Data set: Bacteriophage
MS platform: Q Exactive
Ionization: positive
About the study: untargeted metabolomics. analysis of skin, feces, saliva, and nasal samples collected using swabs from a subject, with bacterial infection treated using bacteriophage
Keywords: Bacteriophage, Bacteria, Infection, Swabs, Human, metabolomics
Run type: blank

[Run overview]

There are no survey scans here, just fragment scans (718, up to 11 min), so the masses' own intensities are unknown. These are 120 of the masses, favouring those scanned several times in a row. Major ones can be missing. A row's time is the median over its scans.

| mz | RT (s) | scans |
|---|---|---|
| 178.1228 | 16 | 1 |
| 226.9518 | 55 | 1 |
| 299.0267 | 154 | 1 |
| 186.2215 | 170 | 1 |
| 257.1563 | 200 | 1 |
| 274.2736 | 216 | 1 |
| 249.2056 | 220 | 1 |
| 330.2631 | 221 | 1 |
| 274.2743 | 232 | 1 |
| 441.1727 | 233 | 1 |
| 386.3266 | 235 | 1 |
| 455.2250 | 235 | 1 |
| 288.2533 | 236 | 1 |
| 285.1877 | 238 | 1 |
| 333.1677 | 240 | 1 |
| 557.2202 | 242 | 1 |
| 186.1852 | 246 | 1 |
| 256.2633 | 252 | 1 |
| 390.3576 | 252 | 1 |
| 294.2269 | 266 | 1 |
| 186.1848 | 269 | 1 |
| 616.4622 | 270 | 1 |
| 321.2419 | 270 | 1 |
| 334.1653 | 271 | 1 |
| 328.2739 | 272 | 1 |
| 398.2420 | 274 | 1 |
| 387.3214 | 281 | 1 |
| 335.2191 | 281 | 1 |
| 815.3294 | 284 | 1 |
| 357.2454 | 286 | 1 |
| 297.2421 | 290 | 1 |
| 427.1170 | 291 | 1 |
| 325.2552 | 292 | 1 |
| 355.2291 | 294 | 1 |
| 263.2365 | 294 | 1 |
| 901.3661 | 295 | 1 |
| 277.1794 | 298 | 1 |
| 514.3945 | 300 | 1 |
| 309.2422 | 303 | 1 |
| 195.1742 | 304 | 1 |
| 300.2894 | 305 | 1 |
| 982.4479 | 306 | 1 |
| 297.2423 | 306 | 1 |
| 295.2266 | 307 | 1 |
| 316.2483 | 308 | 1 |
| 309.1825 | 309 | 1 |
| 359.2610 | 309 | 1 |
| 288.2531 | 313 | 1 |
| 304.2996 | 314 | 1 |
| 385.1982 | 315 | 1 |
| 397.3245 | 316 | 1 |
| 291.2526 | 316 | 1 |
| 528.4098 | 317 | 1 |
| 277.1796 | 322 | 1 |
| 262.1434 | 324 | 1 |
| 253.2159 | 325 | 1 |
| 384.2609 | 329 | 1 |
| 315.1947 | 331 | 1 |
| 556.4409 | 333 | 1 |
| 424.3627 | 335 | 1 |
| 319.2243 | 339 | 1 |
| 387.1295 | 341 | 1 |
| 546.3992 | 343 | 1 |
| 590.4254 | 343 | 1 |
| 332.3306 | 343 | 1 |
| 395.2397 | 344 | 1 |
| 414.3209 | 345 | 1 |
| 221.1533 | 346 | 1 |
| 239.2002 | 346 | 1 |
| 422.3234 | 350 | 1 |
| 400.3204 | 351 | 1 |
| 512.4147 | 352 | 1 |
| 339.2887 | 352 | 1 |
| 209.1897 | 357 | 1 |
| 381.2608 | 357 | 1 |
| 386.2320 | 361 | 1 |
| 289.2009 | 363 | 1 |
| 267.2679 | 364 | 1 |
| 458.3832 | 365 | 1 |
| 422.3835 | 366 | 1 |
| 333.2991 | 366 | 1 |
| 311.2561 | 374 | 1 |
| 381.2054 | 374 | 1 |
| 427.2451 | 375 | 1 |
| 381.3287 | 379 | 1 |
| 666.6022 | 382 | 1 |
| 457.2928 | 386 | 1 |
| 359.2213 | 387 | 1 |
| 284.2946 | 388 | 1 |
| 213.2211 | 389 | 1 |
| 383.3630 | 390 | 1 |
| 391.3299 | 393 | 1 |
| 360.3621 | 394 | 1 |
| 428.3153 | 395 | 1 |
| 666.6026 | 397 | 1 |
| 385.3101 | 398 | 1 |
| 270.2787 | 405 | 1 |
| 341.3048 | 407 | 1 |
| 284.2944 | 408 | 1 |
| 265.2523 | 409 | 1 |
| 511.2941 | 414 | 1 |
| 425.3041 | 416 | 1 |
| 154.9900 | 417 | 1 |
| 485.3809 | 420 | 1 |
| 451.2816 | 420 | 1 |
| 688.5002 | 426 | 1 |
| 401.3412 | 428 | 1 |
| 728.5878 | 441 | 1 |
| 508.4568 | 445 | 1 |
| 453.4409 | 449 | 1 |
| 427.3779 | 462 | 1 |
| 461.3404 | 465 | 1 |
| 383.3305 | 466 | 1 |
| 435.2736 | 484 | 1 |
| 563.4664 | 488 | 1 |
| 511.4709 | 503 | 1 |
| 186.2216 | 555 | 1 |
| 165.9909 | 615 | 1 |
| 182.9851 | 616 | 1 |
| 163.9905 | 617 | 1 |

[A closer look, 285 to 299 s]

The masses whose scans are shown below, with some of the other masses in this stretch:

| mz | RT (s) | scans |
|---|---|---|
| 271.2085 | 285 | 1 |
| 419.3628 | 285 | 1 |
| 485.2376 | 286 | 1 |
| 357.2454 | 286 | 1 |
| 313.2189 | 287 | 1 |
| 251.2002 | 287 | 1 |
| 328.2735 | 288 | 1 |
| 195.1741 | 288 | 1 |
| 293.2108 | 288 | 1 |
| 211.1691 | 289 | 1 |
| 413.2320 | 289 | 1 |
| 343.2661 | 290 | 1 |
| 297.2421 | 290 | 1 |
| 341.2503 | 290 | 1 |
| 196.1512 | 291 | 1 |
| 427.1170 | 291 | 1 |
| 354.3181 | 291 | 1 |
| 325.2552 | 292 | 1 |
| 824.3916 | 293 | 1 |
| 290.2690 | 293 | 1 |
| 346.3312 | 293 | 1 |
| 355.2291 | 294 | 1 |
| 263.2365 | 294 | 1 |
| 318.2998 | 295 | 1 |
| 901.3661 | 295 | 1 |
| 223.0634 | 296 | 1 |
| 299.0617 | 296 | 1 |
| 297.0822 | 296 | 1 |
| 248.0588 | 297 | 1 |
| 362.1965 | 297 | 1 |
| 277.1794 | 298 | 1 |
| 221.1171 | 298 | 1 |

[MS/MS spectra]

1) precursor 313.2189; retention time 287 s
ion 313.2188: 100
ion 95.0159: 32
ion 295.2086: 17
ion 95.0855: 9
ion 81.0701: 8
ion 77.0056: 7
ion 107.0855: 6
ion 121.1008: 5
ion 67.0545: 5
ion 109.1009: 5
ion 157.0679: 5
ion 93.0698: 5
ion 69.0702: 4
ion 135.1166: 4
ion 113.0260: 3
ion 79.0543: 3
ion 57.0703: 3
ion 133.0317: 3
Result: Best ion formula, uncertain: C18H33O2S+. Estimated probability 0.51.
Fragment ions:
57.0703 C4H9+
67.0545 C5H7+
69.0702 C5H9+
77.0056 C2H5OS+
79.0543 C6H7+
81.0701 C6H9+
93.0698 C7H9+
95.0159 C2H7O2S+
95.0855 C7H11+
107.0855 C8H11+
109.1009 C8H13+
121.1008 C9H13+ loss of C9H20O2S
133.0317 C5H9O2S+ loss of C13H24
135.1166 C10H15+ loss of C8H18O2S
157.0679 C8H13OS+ loss of C10H20O
295.2086 C18H31OS+ loss of H2O
313.2188 C18H33O2S+ (precursor)

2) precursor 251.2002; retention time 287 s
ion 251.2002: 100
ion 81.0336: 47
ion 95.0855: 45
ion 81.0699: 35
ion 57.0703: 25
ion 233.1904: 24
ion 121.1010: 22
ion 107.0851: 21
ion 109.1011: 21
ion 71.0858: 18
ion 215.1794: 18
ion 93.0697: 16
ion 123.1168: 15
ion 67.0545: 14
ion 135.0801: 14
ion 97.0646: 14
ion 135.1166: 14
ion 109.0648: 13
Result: Composition C16H27O2+; not identified further. Estimated probability 0.99.
Fragment ions:
57.0703 C4H9+ loss of C12H18O2
67.0545 C5H7+ loss of C11H20O2
71.0858 C5H11+ loss of C11H16O2
81.0336 C5H5O+ loss of C11H22O
81.0699 C6H9+ loss of C10H18O2
93.0697 C7H9+ loss of C9H18O2
95.0855 C7H11+ loss of C9H16O2
97.0646 C6H9O+ loss of C10H18O
107.0851 C8H11+ loss of C8H16O2
109.0648 C7H9O+ loss of C9H18O
109.1011 C8H13+ loss of C8H14O2
121.1010 C9H13+ loss of C7H14O2
123.1168 C9H15+ loss of C7H12O2
135.0801 C9H11O+ loss of C7H16O
135.1166 C10H15+ loss of C6H12O2
215.1794 C16H23+ loss of 2 H2O
233.1904 C16H25O+ loss of H2O
251.2002 C16H27O2+ (precursor)

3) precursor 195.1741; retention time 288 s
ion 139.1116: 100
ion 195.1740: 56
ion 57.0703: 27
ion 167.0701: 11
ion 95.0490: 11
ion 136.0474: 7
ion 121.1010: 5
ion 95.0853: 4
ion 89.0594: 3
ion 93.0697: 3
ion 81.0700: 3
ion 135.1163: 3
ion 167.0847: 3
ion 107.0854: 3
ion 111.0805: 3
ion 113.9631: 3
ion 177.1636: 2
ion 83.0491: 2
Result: Composition C13H23O+; not identified further. Estimated probability 1.00.
Fragment ions:
57.0703 C4H9+ loss of C9H14O
95.0490 C6H7O+ loss of C7H16
121.1010 C9H13+ loss of C4H10O
139.1116 C9H15O+ loss of C4H8
195.1740 C13H23O+ (precursor)

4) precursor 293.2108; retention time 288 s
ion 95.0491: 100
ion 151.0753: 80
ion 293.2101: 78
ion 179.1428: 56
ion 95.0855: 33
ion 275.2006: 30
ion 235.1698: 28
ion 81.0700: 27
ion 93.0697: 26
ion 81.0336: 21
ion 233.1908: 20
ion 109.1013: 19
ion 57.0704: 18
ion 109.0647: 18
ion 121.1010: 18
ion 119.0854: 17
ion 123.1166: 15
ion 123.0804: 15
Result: Composition C18H29O3+; not identified further. Estimated probability 0.99.
Fragment ions:
57.0704 C4H9+
81.0336 C5H5O+
81.0700 C6H9+
93.0697 C7H9+
95.0491 C6H7O+ loss of C12H22O2
95.0855 C7H11+ loss of C11H18O3
109.0647 C7H9O+ loss of C11H20O2
109.1013 C8H13+ loss of C10H16O3
119.0854 C9H11+ loss of C9H18O3
121.1010 C9H13+ loss of C9H16O3
123.0804 C8H11O+ loss of C10H18O2
123.1166 C9H15+ loss of C9H14O3
151.0753 C9H11O2+ loss of C9H18O
179.1428 C12H19O+ loss of C6H10O2
233.1908 C16H25O+ loss of C2H4O2
235.1698 C15H23O2+ loss of C3H6O
275.2006 C18H27O2+ loss of H2O
293.2101 C18H29O3+ (precursor)

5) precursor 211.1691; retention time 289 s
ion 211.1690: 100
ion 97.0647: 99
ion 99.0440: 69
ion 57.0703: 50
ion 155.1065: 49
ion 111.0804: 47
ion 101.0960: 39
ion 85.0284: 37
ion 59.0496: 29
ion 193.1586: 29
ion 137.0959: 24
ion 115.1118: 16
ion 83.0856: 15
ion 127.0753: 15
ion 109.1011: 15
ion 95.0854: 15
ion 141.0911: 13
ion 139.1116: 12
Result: C13H23O2+; most likely C13H22O2 as [M+H]+. No structure assigned. Estimated probability 0.83.
Fragment ions:
57.0703 C4H9+ loss of C9H14O2
59.0496 C3H7O+ loss of C10H16O
83.0856 C6H11+ loss of C7H12O2
85.0284 C4H5O2+ loss of C9H18
95.0854 C7H11+ loss of C6H12O2
97.0647 C6H9O+ loss of C7H14O
99.0440 C5H7O2+ loss of C8H16
101.0960 C6H13O+ loss of C7H10O
109.1011 C8H13+ loss of C5H10O2
111.0804 C7H11O+ loss of C6H12O
115.1118 C7H15O+ loss of C6H8O
127.0753 C7H11O2+ loss of C6H12
137.0959 C9H13O+ loss of C4H10O
139.1116 C9H15O+ loss of C4H8O
141.0911 C8H13O2+ loss of C5H10
155.1065 C9H15O2+ loss of C4H8
193.1586 C13H21O+ loss of H2O
211.1690 C13H23O2+ (precursor)

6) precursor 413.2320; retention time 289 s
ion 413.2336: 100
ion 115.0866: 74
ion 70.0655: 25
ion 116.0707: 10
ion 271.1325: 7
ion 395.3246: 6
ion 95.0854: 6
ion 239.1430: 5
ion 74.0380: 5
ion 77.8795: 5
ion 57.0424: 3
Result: Fragments with one fitting formula: 116.0707 C5H10NO2+, 115.0866 C5H11N2O+, 95.0854 C7H11+, 70.0655 C4H8N+. Commonly read as 70.0655 (proline immonium), though other structures fit.

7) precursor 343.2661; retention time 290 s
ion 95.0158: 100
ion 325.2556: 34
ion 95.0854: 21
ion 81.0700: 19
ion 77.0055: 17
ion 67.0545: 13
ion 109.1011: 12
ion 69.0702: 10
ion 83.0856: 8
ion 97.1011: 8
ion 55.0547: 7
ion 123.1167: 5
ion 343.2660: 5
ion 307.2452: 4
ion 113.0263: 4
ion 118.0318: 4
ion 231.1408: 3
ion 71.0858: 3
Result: C20H39O2S+; most likely C20H38O2S as [M+H]+. No structure assigned. Estimated probability 0.74.
Fragment ions:
55.0547 C4H7+
67.0545 C5H7+
69.0702 C5H9+
77.0055 C2H5OS+
81.0700 C6H9+
83.0856 C6H11+
95.0158 C2H7O2S+
95.0854 C7H11+
97.1011 C7H13+
109.1011 C8H13+
123.1167 C9H15+
307.2452 C20H35S+ loss of 2 H2O
325.2556 C20H37OS+ loss of H2O
343.2660 C20H39O2S+ (precursor)
Ranked candidates for C20H38O2S [M+H]+:
CCCCCC=CCC=CCCCCCCCCS(=O)CCO (in silico): 0.18
none of these: 0.82

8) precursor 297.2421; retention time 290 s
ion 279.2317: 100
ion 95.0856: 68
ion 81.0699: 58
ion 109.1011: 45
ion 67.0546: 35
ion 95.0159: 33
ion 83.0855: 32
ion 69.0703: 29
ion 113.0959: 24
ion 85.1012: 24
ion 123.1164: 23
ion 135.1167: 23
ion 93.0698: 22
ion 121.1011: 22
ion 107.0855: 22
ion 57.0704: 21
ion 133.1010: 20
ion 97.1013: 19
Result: Composition C18H33O3+; not identified further. Estimated probability 1.00.
Fragment ions:
57.0704 C4H9+
67.0546 C5H7+
69.0703 C5H9+
81.0699 C6H9+
83.0855 C6H11+
85.1012 C6H13+
93.0698 C7H9+
95.0856 C7H11+
97.1013 C7H13+
107.0855 C8H11+ loss of C10H22O3
109.1011 C8H13+ loss of C10H20O3
113.0959 C7H13O+ loss of C11H20O2
121.1011 C9H13+ loss of C9H20O3
123.1164 C9H15+ loss of C9H18O3
133.1010 C10H13+
135.1167 C10H15+ loss of C8H18O3
279.2317 C18H31O2+ loss of H2O

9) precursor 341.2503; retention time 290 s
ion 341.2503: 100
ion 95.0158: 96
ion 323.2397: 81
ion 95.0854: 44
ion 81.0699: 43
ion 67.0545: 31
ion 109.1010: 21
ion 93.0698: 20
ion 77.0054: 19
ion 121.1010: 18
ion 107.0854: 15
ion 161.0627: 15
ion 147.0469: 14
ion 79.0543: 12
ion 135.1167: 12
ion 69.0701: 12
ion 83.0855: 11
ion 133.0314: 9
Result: Candidate ion formulas, none certain: C20H37O2S+, score 0.38. Mass differences fit H2O to 323.2397. Fragments with one fitting formula: 135.1167 C10H15+, 121.1010 C9H13+, 109.1010 C8H13+, 107.0854 C8H11+, 95.0854 C7H11+, 93.0698 C7H9+, 83.0855 C6H11+, 81.0699 C6H9+, 79.0543 C6H7+, 69.0701 C5H9+, 67.0545 C5H7+.

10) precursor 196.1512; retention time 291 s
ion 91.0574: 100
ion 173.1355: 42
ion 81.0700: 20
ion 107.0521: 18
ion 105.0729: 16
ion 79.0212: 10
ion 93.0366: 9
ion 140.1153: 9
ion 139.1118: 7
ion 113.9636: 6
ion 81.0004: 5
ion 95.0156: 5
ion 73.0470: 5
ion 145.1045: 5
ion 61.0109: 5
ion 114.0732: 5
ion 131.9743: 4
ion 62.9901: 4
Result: Not annotated.

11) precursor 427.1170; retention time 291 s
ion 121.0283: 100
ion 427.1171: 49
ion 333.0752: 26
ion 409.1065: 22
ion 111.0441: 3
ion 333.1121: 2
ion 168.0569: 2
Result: Best ion formula, uncertain: C26H19O6+. Estimated probability 0.56.
Fragment ions:
121.0283 C7H5O2+
333.0752 C20H13O5+ loss of C6H6O
409.1065 C26H17O5+ loss of H2O
427.1171 C26H19O6+ (precursor)

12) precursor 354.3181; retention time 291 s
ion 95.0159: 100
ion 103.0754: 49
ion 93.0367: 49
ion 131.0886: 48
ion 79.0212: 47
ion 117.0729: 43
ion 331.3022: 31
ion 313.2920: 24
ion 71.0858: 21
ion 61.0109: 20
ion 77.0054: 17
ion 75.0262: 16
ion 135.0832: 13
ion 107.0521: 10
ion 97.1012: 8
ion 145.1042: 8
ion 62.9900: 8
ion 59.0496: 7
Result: Fragments with one fitting formula: 103.0754 C5H11O2+, 97.1012 C7H13+, 71.0858 C5H11+, 59.0496 C3H7O+.

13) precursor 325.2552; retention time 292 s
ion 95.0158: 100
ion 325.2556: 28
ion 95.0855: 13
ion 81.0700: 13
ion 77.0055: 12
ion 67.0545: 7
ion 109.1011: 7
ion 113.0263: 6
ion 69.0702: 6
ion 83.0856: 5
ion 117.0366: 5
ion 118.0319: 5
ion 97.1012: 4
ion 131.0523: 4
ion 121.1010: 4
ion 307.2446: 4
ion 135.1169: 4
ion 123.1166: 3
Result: Appears at about the same time as scan 7, and the two masses fit one molecule, C20H38O2S, as [M+H]+ there and [M+H-H2O]+ here. That would make the ion C20H37OS+.

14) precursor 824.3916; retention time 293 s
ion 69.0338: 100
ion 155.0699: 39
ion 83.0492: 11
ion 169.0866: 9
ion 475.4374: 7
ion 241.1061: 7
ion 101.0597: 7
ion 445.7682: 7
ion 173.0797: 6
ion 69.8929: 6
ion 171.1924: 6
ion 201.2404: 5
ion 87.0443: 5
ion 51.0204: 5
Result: Fragments with one fitting formula: 155.0699 C8H11O3+, 101.0597 C5H9O2+, 83.0492 C5H7O+, 69.0338 C4H5O+.

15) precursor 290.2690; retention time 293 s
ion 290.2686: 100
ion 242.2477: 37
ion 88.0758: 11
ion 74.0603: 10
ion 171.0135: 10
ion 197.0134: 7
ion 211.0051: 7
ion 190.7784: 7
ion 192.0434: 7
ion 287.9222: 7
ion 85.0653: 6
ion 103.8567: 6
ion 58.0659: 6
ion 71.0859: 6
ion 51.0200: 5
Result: C16H36NO3+; most likely C16H35NO3 as [M+H]+. No structure assigned. Estimated probability 0.82.
Fragment ions:
58.0659 C3H8N+
71.0859 C5H11+
74.0603 C3H8NO+
85.0653 C5H9O+
88.0758 C4H10NO+
242.2477 C15H32NO+ loss of CH4O2
290.2686 C16H36NO3+ (precursor)

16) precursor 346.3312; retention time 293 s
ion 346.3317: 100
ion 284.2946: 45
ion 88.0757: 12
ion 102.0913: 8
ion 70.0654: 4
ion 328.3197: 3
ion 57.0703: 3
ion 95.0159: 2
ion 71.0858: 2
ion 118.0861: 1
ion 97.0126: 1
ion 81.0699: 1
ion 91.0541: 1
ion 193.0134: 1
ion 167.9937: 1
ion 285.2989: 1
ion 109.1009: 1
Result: Composition C20H44NO3+; not identified further. Estimated probability 1.00.
Fragment ions:
57.0703 C4H9+
70.0654 C4H8N+
88.0757 C4H10NO+
102.0913 C5H12NO+
284.2946 C18H38NO+ loss of C2H6O2
328.3197 C20H42NO2+ loss of H2O
346.3317 C20H44NO3+ (precursor)

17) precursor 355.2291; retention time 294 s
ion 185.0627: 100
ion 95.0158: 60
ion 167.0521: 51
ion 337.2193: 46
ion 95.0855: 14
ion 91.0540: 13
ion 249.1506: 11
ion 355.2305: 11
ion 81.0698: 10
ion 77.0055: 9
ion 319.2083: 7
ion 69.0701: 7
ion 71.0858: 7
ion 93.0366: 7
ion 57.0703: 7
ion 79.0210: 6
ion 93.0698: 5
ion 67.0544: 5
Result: Best ion formula, uncertain: C20H35O3S+. Estimated probability 0.53.
Fragment ions:
57.0703 C4H9+
67.0544 C5H7+
69.0701 C5H9+
71.0858 C5H11+
77.0055 C2H5OS+
79.0210 C2H7OS+
81.0698 C6H9+
91.0540 C7H7+
93.0366 C3H9OS+
93.0698 C7H9+
95.0158 C2H7O2S+
95.0855 C7H11+
167.0521 C9H11OS+ loss of C11H24O2
185.0627 C9H13O2S+ loss of C11H22O
319.2083 C20H31OS+ loss of 2 H2O
337.2193 C20H33O2S+ loss of H2O
355.2305 C20H35O3S+ (precursor)

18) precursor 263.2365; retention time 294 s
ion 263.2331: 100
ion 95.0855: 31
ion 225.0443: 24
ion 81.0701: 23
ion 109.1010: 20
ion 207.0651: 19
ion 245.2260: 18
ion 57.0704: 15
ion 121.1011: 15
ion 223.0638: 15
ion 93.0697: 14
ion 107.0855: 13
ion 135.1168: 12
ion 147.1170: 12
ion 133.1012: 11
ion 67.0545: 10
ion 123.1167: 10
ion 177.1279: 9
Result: Mass differences fit H2O to 245.2260. Fragments with one fitting formula: 147.1170 C11H15+, 135.1168 C10H15+, 133.1012 C10H13+, 123.1167 C9H15+, 121.1011 C9H13+, 109.1010 C8H13+, 107.0855 C8H11+, 95.0855 C7H11+, 93.0697 C7H9+, 81.0701 C6H9+, 67.0545 C5H7+, 57.0704 C4H9+.

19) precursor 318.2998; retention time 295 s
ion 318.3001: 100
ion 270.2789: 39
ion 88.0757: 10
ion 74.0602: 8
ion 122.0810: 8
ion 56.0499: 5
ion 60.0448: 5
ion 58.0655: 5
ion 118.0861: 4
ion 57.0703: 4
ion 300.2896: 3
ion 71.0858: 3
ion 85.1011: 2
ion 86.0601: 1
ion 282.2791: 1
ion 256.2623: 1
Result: Composition C18H40NO3+; not identified further. Estimated probability 0.98.
Fragment ions:
56.0499 C3H6N+
57.0703 C4H9+
58.0655 C3H8N+
60.0448 C2H6NO+
71.0858 C5H11+
74.0602 C3H8NO+
85.1011 C6H13+
88.0757 C4H10NO+
118.0861 C5H12NO2+
122.0810 C4H12NO3+ loss of C14H28
270.2789 C17H36NO+ loss of CH4O2
300.2896 C18H38NO2+ loss of H2O
318.3001 C18H40NO3+ (precursor)

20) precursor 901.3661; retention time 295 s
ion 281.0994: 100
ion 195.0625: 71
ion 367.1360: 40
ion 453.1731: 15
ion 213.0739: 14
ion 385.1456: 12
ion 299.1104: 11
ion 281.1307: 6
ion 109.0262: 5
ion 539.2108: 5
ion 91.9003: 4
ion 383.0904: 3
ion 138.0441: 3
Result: [M+Na]+ of C40H62O21, probably CC(O)CC(=O)OC(C)CC(=O)OC(C)CC(=O)OC(C)CC(=O)OC(C)CC(=O)OC(C)CC(=O)OC(C)CC(=O)OC(C)CC(=O)OC(C)CC(=O)OC(C)CC(=O)O. Estimated probability 0.76. Class: Carboxylic acids and derivatives.
Fragment ions:
109.0262 C4H6NaO2+
195.0625 C8H12NaO4+
213.0739 C8H14NaO5+
281.0994 C12H18NaO6+
299.1104 C12H20NaO7+
367.1360 C16H24NaO8+
385.1456 C16H26NaO9+
453.1731 C20H30NaO10+
Ranked candidates for C40H62O21 [M+Na]+:
CC(O)CC(=O)OC(C)CC(=O)OC(C)CC(=O)OC(C)CC(=O)OC(C)CC(=O)OC(C)CC(=O)OC(C)CC(=O)OC(C)CC(=O)OC(C)CC(=O)OC(C)CC(=O)O: 0.76
none of these: 0.24

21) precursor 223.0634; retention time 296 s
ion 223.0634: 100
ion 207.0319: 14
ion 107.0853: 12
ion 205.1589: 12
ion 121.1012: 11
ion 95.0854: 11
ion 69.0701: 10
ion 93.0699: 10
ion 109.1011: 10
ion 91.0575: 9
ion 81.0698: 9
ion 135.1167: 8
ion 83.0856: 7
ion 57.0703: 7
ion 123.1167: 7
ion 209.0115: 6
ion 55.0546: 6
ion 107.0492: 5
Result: Fragments with one fitting formula: 107.0853 C8H11+, 107.0492 C7H7O+, 95.0854 C7H11+, 93.0699 C7H9+, 83.0856 C6H11+, 81.0698 C6H9+, 69.0701 C5H9+, 57.0703 C4H9+, 55.0546 C4H7+.

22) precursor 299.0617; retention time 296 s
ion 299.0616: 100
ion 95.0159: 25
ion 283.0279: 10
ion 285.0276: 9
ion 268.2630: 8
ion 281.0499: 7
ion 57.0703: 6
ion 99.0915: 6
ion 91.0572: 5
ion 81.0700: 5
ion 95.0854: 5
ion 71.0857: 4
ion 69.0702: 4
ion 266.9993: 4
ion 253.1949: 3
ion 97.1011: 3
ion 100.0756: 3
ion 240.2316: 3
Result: Fragments with one fitting formula: 97.1011 C7H13+, 95.0854 C7H11+, 81.0700 C6H9+, 71.0857 C5H11+, 69.0702 C5H9+, 57.0703 C4H9+.

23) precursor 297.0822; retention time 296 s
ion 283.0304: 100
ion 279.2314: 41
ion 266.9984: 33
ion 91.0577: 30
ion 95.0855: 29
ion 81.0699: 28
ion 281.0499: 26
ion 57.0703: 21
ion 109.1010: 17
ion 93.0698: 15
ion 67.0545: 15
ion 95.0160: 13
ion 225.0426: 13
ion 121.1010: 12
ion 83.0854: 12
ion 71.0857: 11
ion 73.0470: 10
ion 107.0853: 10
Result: Reads as metal adduct ion. Estimated probability 0.80.

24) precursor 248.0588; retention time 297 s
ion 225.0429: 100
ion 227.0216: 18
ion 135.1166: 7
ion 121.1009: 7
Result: Reads as siloxane background ion. Estimated probability 0.95.

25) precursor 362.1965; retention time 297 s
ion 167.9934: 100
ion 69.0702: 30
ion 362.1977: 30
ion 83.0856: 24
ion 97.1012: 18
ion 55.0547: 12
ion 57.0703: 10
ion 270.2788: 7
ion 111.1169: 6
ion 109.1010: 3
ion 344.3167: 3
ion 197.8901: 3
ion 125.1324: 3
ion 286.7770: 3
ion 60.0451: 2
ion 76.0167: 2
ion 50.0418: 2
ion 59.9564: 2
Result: Candidate ion formulas, none certain: C21H32NS2+, score 0.08. Fragments with one fitting formula: 111.1169 C8H15+, 97.1012 C7H13+, 83.0856 C6H11+, 69.0702 C5H9+, 57.0703 C4H9+, 55.0547 C4H7+.

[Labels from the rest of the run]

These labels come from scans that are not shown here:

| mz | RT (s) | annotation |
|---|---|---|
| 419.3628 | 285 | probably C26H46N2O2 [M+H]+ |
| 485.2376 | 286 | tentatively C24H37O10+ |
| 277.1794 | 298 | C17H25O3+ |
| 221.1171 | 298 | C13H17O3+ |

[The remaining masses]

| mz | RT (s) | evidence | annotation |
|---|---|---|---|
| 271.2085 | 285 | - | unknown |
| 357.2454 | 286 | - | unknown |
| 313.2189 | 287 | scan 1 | tentatively C18H33O2S+ |
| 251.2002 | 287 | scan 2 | C16H27O2+ |
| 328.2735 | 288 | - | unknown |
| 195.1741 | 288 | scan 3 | C13H23O+ |
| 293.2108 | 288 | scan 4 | C18H29O3+ |
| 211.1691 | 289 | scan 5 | probably C13H22O2 [M+H]+ |
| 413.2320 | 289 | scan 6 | unknown |
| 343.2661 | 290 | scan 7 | probably C20H38O2S [M+H]+ |
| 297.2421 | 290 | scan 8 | C18H33O3+ |
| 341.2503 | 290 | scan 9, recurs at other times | unknown (perhaps background, or a peak's tail) |
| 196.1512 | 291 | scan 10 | unknown |
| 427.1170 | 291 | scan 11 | tentatively C26H19O6+ |
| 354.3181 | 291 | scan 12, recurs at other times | unknown (perhaps background, or a peak's tail) |
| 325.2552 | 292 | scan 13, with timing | probably [M+H-H2O]+ of the molecule that gives 343.2661 (C20H38O2S) |
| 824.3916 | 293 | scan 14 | unknown |
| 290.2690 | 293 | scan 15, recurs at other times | probably C16H35NO3 [M+H]+ (perhaps background, or a peak's tail) |
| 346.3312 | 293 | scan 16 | C20H44NO3+ |
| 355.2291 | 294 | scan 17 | tentatively C20H35O3S+ |
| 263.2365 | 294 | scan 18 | unknown |
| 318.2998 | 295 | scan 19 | C18H40NO3+ |
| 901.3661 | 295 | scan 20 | likely CC(O)CC(=O)OC(C)CC(=O)OC(C)CC(=O)OC(C)CC(=O)OC(C)CC(=O)OC(C)CC(=O)OC(C)CC(=O)OC(C)CC(=O)OC(C)CC(=O)OC(C)CC(=O)O, C40H62O21 [M+Na]+ |
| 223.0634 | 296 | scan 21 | unknown |
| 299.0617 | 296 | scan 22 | unknown |
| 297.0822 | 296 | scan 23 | probably a metal adduct ion |
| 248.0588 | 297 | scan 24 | probably a siloxane background ion |
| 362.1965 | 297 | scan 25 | unknown |

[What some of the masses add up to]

- At 290 s, 2 masses probably come from one molecule, C20H38O2S: 343.2661 [M+H]+ and 325.2552 [M+H-H2O]+.